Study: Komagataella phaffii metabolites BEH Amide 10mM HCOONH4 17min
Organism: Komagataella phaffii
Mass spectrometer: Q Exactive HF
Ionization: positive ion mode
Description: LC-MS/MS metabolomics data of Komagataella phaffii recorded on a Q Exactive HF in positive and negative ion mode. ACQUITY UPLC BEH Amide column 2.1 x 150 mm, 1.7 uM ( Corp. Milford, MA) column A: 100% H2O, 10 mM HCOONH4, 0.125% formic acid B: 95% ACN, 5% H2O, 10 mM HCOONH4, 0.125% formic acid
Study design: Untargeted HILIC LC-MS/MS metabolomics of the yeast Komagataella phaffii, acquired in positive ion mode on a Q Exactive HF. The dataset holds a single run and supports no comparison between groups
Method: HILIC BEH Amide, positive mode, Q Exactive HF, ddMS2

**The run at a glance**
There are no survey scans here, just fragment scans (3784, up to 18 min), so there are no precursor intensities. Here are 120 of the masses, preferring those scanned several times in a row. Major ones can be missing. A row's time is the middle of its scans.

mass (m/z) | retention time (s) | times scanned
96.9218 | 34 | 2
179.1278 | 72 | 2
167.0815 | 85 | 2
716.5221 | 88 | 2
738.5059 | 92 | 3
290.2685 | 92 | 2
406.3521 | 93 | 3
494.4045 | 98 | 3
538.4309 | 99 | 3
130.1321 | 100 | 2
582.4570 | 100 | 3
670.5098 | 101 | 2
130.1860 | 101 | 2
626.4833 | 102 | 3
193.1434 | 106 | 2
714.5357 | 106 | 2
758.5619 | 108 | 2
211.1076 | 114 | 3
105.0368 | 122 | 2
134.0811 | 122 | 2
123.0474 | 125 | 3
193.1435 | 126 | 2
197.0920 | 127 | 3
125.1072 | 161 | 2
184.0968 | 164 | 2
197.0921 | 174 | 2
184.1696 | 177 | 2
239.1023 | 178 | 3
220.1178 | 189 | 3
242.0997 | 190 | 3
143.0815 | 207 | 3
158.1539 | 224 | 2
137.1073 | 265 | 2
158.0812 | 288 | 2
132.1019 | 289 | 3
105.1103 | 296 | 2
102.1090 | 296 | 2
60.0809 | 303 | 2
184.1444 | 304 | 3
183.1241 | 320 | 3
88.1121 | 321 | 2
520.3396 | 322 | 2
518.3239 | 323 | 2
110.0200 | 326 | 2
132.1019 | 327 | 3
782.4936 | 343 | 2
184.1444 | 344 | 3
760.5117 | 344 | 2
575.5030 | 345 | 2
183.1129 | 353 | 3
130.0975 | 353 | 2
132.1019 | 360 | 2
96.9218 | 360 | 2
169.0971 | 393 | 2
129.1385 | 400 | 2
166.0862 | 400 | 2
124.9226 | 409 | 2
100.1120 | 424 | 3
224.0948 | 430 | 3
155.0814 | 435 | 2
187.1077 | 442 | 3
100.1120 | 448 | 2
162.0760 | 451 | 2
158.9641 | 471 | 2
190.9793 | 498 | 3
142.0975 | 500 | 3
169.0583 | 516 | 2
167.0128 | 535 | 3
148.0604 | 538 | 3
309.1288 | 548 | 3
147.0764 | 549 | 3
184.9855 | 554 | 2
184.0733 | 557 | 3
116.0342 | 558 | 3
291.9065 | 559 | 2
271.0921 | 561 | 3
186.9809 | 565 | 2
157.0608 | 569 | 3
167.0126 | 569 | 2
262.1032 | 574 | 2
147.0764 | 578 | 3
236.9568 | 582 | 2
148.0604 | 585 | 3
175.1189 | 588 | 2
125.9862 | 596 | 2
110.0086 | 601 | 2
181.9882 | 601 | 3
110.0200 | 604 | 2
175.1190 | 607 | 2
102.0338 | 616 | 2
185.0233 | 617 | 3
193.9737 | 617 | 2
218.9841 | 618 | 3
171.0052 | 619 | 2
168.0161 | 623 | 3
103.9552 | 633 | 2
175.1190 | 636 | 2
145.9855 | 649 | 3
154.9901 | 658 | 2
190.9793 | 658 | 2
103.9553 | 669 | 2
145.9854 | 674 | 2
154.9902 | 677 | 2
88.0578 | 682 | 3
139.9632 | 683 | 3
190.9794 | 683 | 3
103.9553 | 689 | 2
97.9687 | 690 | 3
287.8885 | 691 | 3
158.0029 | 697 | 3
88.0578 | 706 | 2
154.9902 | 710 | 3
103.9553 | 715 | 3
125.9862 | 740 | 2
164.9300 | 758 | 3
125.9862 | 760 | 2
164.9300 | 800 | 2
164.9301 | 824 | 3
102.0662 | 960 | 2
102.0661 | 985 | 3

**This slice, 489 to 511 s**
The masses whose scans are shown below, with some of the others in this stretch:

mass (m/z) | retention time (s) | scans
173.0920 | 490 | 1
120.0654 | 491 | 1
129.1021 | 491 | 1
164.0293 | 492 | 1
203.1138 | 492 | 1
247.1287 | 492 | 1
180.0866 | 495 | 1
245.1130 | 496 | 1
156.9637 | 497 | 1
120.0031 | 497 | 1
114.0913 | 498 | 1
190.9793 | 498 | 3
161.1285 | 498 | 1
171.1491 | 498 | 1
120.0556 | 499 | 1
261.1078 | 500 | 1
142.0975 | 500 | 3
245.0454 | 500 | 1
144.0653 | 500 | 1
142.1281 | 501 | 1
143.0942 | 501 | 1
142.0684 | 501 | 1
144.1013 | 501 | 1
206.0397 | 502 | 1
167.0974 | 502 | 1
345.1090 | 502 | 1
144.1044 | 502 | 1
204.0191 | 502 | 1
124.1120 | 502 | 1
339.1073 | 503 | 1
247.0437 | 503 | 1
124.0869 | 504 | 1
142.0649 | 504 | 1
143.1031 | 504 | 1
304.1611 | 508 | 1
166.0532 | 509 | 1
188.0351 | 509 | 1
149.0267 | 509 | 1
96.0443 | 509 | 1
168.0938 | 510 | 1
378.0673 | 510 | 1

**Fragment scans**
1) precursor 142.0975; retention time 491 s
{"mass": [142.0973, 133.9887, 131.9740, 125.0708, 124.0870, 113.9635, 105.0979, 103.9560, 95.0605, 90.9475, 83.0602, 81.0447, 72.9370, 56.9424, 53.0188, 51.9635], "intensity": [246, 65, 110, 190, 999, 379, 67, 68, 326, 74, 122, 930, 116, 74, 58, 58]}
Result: [M+H]+ of Histidinol (C6H11N3O); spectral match. C(O)C(N)Cc1cnc[nH]1. Class: Organic nitrogen compounds > Organonitrogen compounds.
Fragment ions:
m/z 81.0447 C4H5N2+ loss of C2H7NO
m/z 83.0602 C4H7N2+ loss of C2H5NO
m/z 95.0605 C5H7N2+ loss of CH5NO
m/z 124.0870 C6H10N3+ loss of H2O
m/z 125.0708 C6H9N2O+ loss of NH3
m/z 142.0973 C6H12N3O+ precursor

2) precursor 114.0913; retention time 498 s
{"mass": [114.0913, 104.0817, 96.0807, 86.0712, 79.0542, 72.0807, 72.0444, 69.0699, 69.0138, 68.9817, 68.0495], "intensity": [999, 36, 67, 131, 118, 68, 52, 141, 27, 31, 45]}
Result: Ion formula C6H12NO+; adduct and structure open.
Fragment ions:
m/z 68.0495 C4H6N+ loss of C2H6O
m/z 69.0699 C5H9+ loss of CH3NO
m/z 72.0444 C3H6NO+ loss of C3H6
m/z 72.0807 C4H10N+ loss of C2H2O
m/z 79.0542 C6H7+ loss of H2O + NH3
m/z 96.0807 C6H10N+ loss of H2O
m/z 114.0913 C6H12NO+ precursor
Candidates for C6H11NO [M+H]+, with the chance of each:
2,3,4,5-tetrahydro-1H-azepin-7-ol, OC1=CCCCCN1 (5%)
2-iminohexanal, CCCCC(=N)C=O (5%)
none of these (90%)

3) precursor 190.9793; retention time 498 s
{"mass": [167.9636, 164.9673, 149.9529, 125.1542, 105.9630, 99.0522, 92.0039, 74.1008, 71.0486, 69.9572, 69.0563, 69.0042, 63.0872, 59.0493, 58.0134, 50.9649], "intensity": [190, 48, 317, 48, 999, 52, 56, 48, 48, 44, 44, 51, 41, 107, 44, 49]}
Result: Likely inorganic or metal-containing ion.

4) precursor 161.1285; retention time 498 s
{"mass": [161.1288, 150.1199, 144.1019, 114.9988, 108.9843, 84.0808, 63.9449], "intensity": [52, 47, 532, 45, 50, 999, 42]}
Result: Ion formula C7H17N2O2+; adduct and structure open. Class: Carboxylic acids and derivatives.
Fragment ions:
m/z 84.0808 C5H10N+ loss of C2H7NO2
m/z 144.1019 C7H14NO2+ loss of NH3
m/z 161.1288 C7H17N2O2+ precursor

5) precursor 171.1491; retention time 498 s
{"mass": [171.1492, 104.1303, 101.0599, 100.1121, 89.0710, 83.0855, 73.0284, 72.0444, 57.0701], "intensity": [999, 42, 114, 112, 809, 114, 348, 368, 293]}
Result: Ion C9H19N2O+, likely [M+H]+ of C9H18N2O; structure open.
Fragment ions:
m/z 57.0701 C4H9+ loss of C5H10N2O
m/z 72.0444 C3H6NO+ loss of C6H13N
m/z 83.0855 C6H11+ loss of C3H8N2O
m/z 89.0710 C3H9N2O+ loss of C6H10
m/z 100.1121 C6H14N+ loss of C3H5NO
m/z 171.1492 C9H19N2O+ precursor
Candidates for C9H18N2O [M+H]+, with the chance of each:
3-Cyclohexyl-1,1-dimethylurea, CN(C)C(=O)NC1CCCCC1 (36%)
none of these (64%)

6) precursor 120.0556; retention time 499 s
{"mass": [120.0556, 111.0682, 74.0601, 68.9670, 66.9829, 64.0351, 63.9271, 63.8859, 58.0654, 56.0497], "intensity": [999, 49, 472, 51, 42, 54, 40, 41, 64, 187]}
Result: Ion formula C6H6N3+; adduct and structure open.

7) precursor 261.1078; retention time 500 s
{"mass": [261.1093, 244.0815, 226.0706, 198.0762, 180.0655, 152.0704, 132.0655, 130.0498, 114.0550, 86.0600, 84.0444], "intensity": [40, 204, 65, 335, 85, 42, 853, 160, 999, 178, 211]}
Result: Ion C10H17N2O6+, likely [M+H]+ of C10H16N2O6; structure open. Class: Carboxylic acids and derivatives.
Fragment ions:
m/z 84.0444 C4H6NO+ loss of C6H11NO5
m/z 86.0600 C4H8NO+ loss of C6H9NO5
m/z 114.0550 C5H8NO2+ loss of C5H9NO4
m/z 130.0498 C5H8NO3+ loss of C5H9NO3
m/z 132.0655 C5H10NO3+ loss of C5H7NO3
m/z 152.0704 C8H10NO2+ loss of C2H7NO4
m/z 180.0655 C9H10NO3+
m/z 198.0762 C9H12NO4+ loss of CH5NO2
m/z 226.0706 C10H12NO5+ loss of H2O + NH3
m/z 244.0815 C10H14NO6+ loss of NH3
m/z 261.1093 C10H17N2O6+ precursor
Candidates for C10H16N2O6 [M+H]+, with the chance of each:
NC(CCC(=O)NCC(=O)CCC(=O)O)C(=O)O (in silico) (9%)
NC(CCC(=O)NC(CCC=O)C(=O)O)C(=O)O (6%)
NC(CCC(=O)NC(C=O)CCC(=O)O)C(=O)O (in silico) (3%)
none of these (82%)

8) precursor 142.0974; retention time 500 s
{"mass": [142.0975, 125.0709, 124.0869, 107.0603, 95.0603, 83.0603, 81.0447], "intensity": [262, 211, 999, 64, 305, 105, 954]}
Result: Neutral formula C6H11N3O ([M+H]+); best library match Histidinol, SMILES C(O)C(N)Cc1cnc[nH]1. Belongs to Organonitrogen compounds.
Fragment ions:
m/z 81.0447 C4H5N2+ loss of C2H7NO
m/z 83.0603 C4H7N2+ loss of C2H5NO
m/z 95.0603 C5H7N2+ loss of CH5NO
m/z 107.0603 C6H7N2+ loss of H2O + NH3
m/z 124.0869 C6H10N3+ loss of H2O
m/z 125.0709 C6H9N2O+ loss of NH3
m/z 142.0975 C6H12N3O+ precursor

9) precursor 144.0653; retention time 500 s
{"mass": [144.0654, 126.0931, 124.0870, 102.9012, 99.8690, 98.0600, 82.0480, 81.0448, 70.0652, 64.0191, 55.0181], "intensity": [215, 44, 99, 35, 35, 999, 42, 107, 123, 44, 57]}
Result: Ion formula C6H10NO3+; adduct and structure open.
Fragment ions:
m/z 55.0181 C3H3O+ loss of C3H7NO2
m/z 64.0191 C4H2N+
m/z 70.0652 C4H8N+ loss of C2H2O3
m/z 98.0600 C5H8NO+ loss of CH2O2
m/z 144.0654 C6H10NO3+ precursor

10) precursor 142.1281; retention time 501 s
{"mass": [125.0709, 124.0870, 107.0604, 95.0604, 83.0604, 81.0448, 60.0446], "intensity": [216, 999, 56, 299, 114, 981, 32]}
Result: Unknown.

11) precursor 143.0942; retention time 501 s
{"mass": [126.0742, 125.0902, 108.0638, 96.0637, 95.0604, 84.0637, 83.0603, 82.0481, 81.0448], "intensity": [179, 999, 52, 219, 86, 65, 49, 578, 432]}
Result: Low-mass fragments fit 95.0604 C5H7N2+, 81.0448 C4H5N2+.

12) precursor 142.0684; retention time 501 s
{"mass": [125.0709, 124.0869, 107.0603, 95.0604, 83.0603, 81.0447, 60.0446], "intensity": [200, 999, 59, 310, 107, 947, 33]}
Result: Ion formula probably C7H12NS+. Much of the strong signal is not assigned to this ion.

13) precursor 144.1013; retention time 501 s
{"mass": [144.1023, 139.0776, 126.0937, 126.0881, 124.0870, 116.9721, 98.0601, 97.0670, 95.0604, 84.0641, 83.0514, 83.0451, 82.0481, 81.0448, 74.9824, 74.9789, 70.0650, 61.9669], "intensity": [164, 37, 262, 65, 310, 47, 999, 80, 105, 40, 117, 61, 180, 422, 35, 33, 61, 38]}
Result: Neutral losses: C2H6O to 98.0601. Low-mass fragments fit 98.0601 C5H8NO+, 70.0650 C4H8N+.

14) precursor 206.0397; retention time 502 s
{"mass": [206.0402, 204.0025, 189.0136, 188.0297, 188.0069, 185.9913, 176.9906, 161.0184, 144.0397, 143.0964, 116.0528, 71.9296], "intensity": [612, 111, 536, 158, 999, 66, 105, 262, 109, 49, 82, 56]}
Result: Neutral losses: NH3 to 189.0136, H2O to 188.0297, CH3NO to 161.0184.

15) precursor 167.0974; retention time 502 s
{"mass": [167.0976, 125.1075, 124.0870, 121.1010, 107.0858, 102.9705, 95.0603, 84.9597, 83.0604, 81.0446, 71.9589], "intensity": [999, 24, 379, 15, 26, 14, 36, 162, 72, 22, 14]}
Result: No annotation.

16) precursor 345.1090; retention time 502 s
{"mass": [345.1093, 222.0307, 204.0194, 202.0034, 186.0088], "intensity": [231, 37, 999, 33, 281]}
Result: Formula candidates: C12H22N2NaO6S+, score 0.11.

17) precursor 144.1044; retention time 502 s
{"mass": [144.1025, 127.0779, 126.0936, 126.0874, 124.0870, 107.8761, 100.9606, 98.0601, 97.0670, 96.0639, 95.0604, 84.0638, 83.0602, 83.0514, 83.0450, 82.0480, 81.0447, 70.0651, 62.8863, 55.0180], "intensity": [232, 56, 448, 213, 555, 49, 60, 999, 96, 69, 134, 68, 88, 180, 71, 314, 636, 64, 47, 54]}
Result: Neutral losses: H2O to 126.0936.

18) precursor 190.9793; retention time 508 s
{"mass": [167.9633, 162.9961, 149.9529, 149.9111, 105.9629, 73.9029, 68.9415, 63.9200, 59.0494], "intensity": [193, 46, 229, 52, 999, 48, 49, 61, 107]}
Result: Likely inorganic or metal-containing ion.

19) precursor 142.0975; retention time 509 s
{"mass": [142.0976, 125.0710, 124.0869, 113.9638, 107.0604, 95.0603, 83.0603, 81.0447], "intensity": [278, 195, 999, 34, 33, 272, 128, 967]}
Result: Histidinol, C6H11N3O, [M+H]+, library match (level 2). SMILES NC(CO)Cc1cnc[nH]1. (Organonitrogen compounds).
Fragment ions:
m/z 81.0447 C4H5N2+ loss of C2H7NO
m/z 83.0603 C4H7N2+ loss of C2H5NO
m/z 95.0603 C5H7N2+ loss of CH5NO
m/z 107.0604 C6H7N2+ loss of H2O + NH3
m/z 124.0869 C6H10N3+ loss of H2O
m/z 125.0710 C6H9N2O+ loss of NH3
m/z 142.0976 C6H12N3O+ precursor

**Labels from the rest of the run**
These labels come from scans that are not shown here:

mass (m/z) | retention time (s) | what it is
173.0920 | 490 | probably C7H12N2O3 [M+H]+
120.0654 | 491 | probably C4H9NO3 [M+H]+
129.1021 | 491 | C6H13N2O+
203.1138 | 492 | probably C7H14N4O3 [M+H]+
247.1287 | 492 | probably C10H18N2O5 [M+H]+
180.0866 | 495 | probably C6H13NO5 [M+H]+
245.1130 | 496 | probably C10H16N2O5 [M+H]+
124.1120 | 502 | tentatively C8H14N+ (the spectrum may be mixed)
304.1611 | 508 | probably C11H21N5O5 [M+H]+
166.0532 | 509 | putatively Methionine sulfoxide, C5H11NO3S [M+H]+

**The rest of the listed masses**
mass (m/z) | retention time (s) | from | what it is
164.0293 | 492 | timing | probably [M+2Na-H]+ of the molecule that gives 120.0654 (C4H9NO3)
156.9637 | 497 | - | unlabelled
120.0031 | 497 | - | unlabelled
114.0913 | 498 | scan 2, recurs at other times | C6H12NO+ (perhaps background, or a peak's tail)
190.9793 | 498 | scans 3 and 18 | probably an inorganic or metal-containing ion
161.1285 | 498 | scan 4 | C7H17N2O2+
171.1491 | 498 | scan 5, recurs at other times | probably C9H18N2O [M+H]+ (perhaps background, or a peak's tail)
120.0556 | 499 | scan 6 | probably C6H6N3+
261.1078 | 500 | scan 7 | probably C10H16N2O6 [M+H]+
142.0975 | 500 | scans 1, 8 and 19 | putatively Histidinol, C6H11N3O [M+H]+
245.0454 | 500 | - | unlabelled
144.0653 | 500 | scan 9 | C6H10NO3+
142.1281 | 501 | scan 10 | unlabelled
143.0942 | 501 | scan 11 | unlabelled
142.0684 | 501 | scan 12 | tentatively C7H12NS+ (the spectrum may be mixed)
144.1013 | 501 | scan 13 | unlabelled
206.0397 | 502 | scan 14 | unlabelled
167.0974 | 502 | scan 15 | unlabelled
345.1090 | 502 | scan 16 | unlabelled
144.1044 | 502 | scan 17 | unlabelled
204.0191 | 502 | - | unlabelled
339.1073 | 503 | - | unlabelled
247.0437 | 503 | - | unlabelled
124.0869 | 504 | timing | probably [M+H-H2O]+ of the molecule that gives 142.0975 (putatively Histidinol)
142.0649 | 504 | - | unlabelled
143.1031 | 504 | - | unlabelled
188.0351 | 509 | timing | probably [M+Na]+ of the molecule that gives 166.0532 (putatively Methionine sulfoxide)
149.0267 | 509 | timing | probably [M+H-NH3]+ of the molecule that gives 166.0532 (putatively Methionine sulfoxide)
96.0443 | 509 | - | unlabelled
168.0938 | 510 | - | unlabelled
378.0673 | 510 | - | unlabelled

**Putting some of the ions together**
- At 491 s, 2 masses probably come from one molecule, C4H9NO3: 120.0654 [M+H]+ and 164.0293 [M+2Na-H]+.
- At 500 s, 2 masses probably come from one molecule, putatively Histidinol (C6H11N3O): 142.0975 [M+H]+ and 124.0869 [M+H-H2O]+.
- At 509 s, 3 masses probably come from one molecule, putatively Methionine sulfoxide (C5H11NO3S): 166.0532 [M+H]+, 188.0351 [M+Na]+ and 149.0267 [M+H-NH3]+.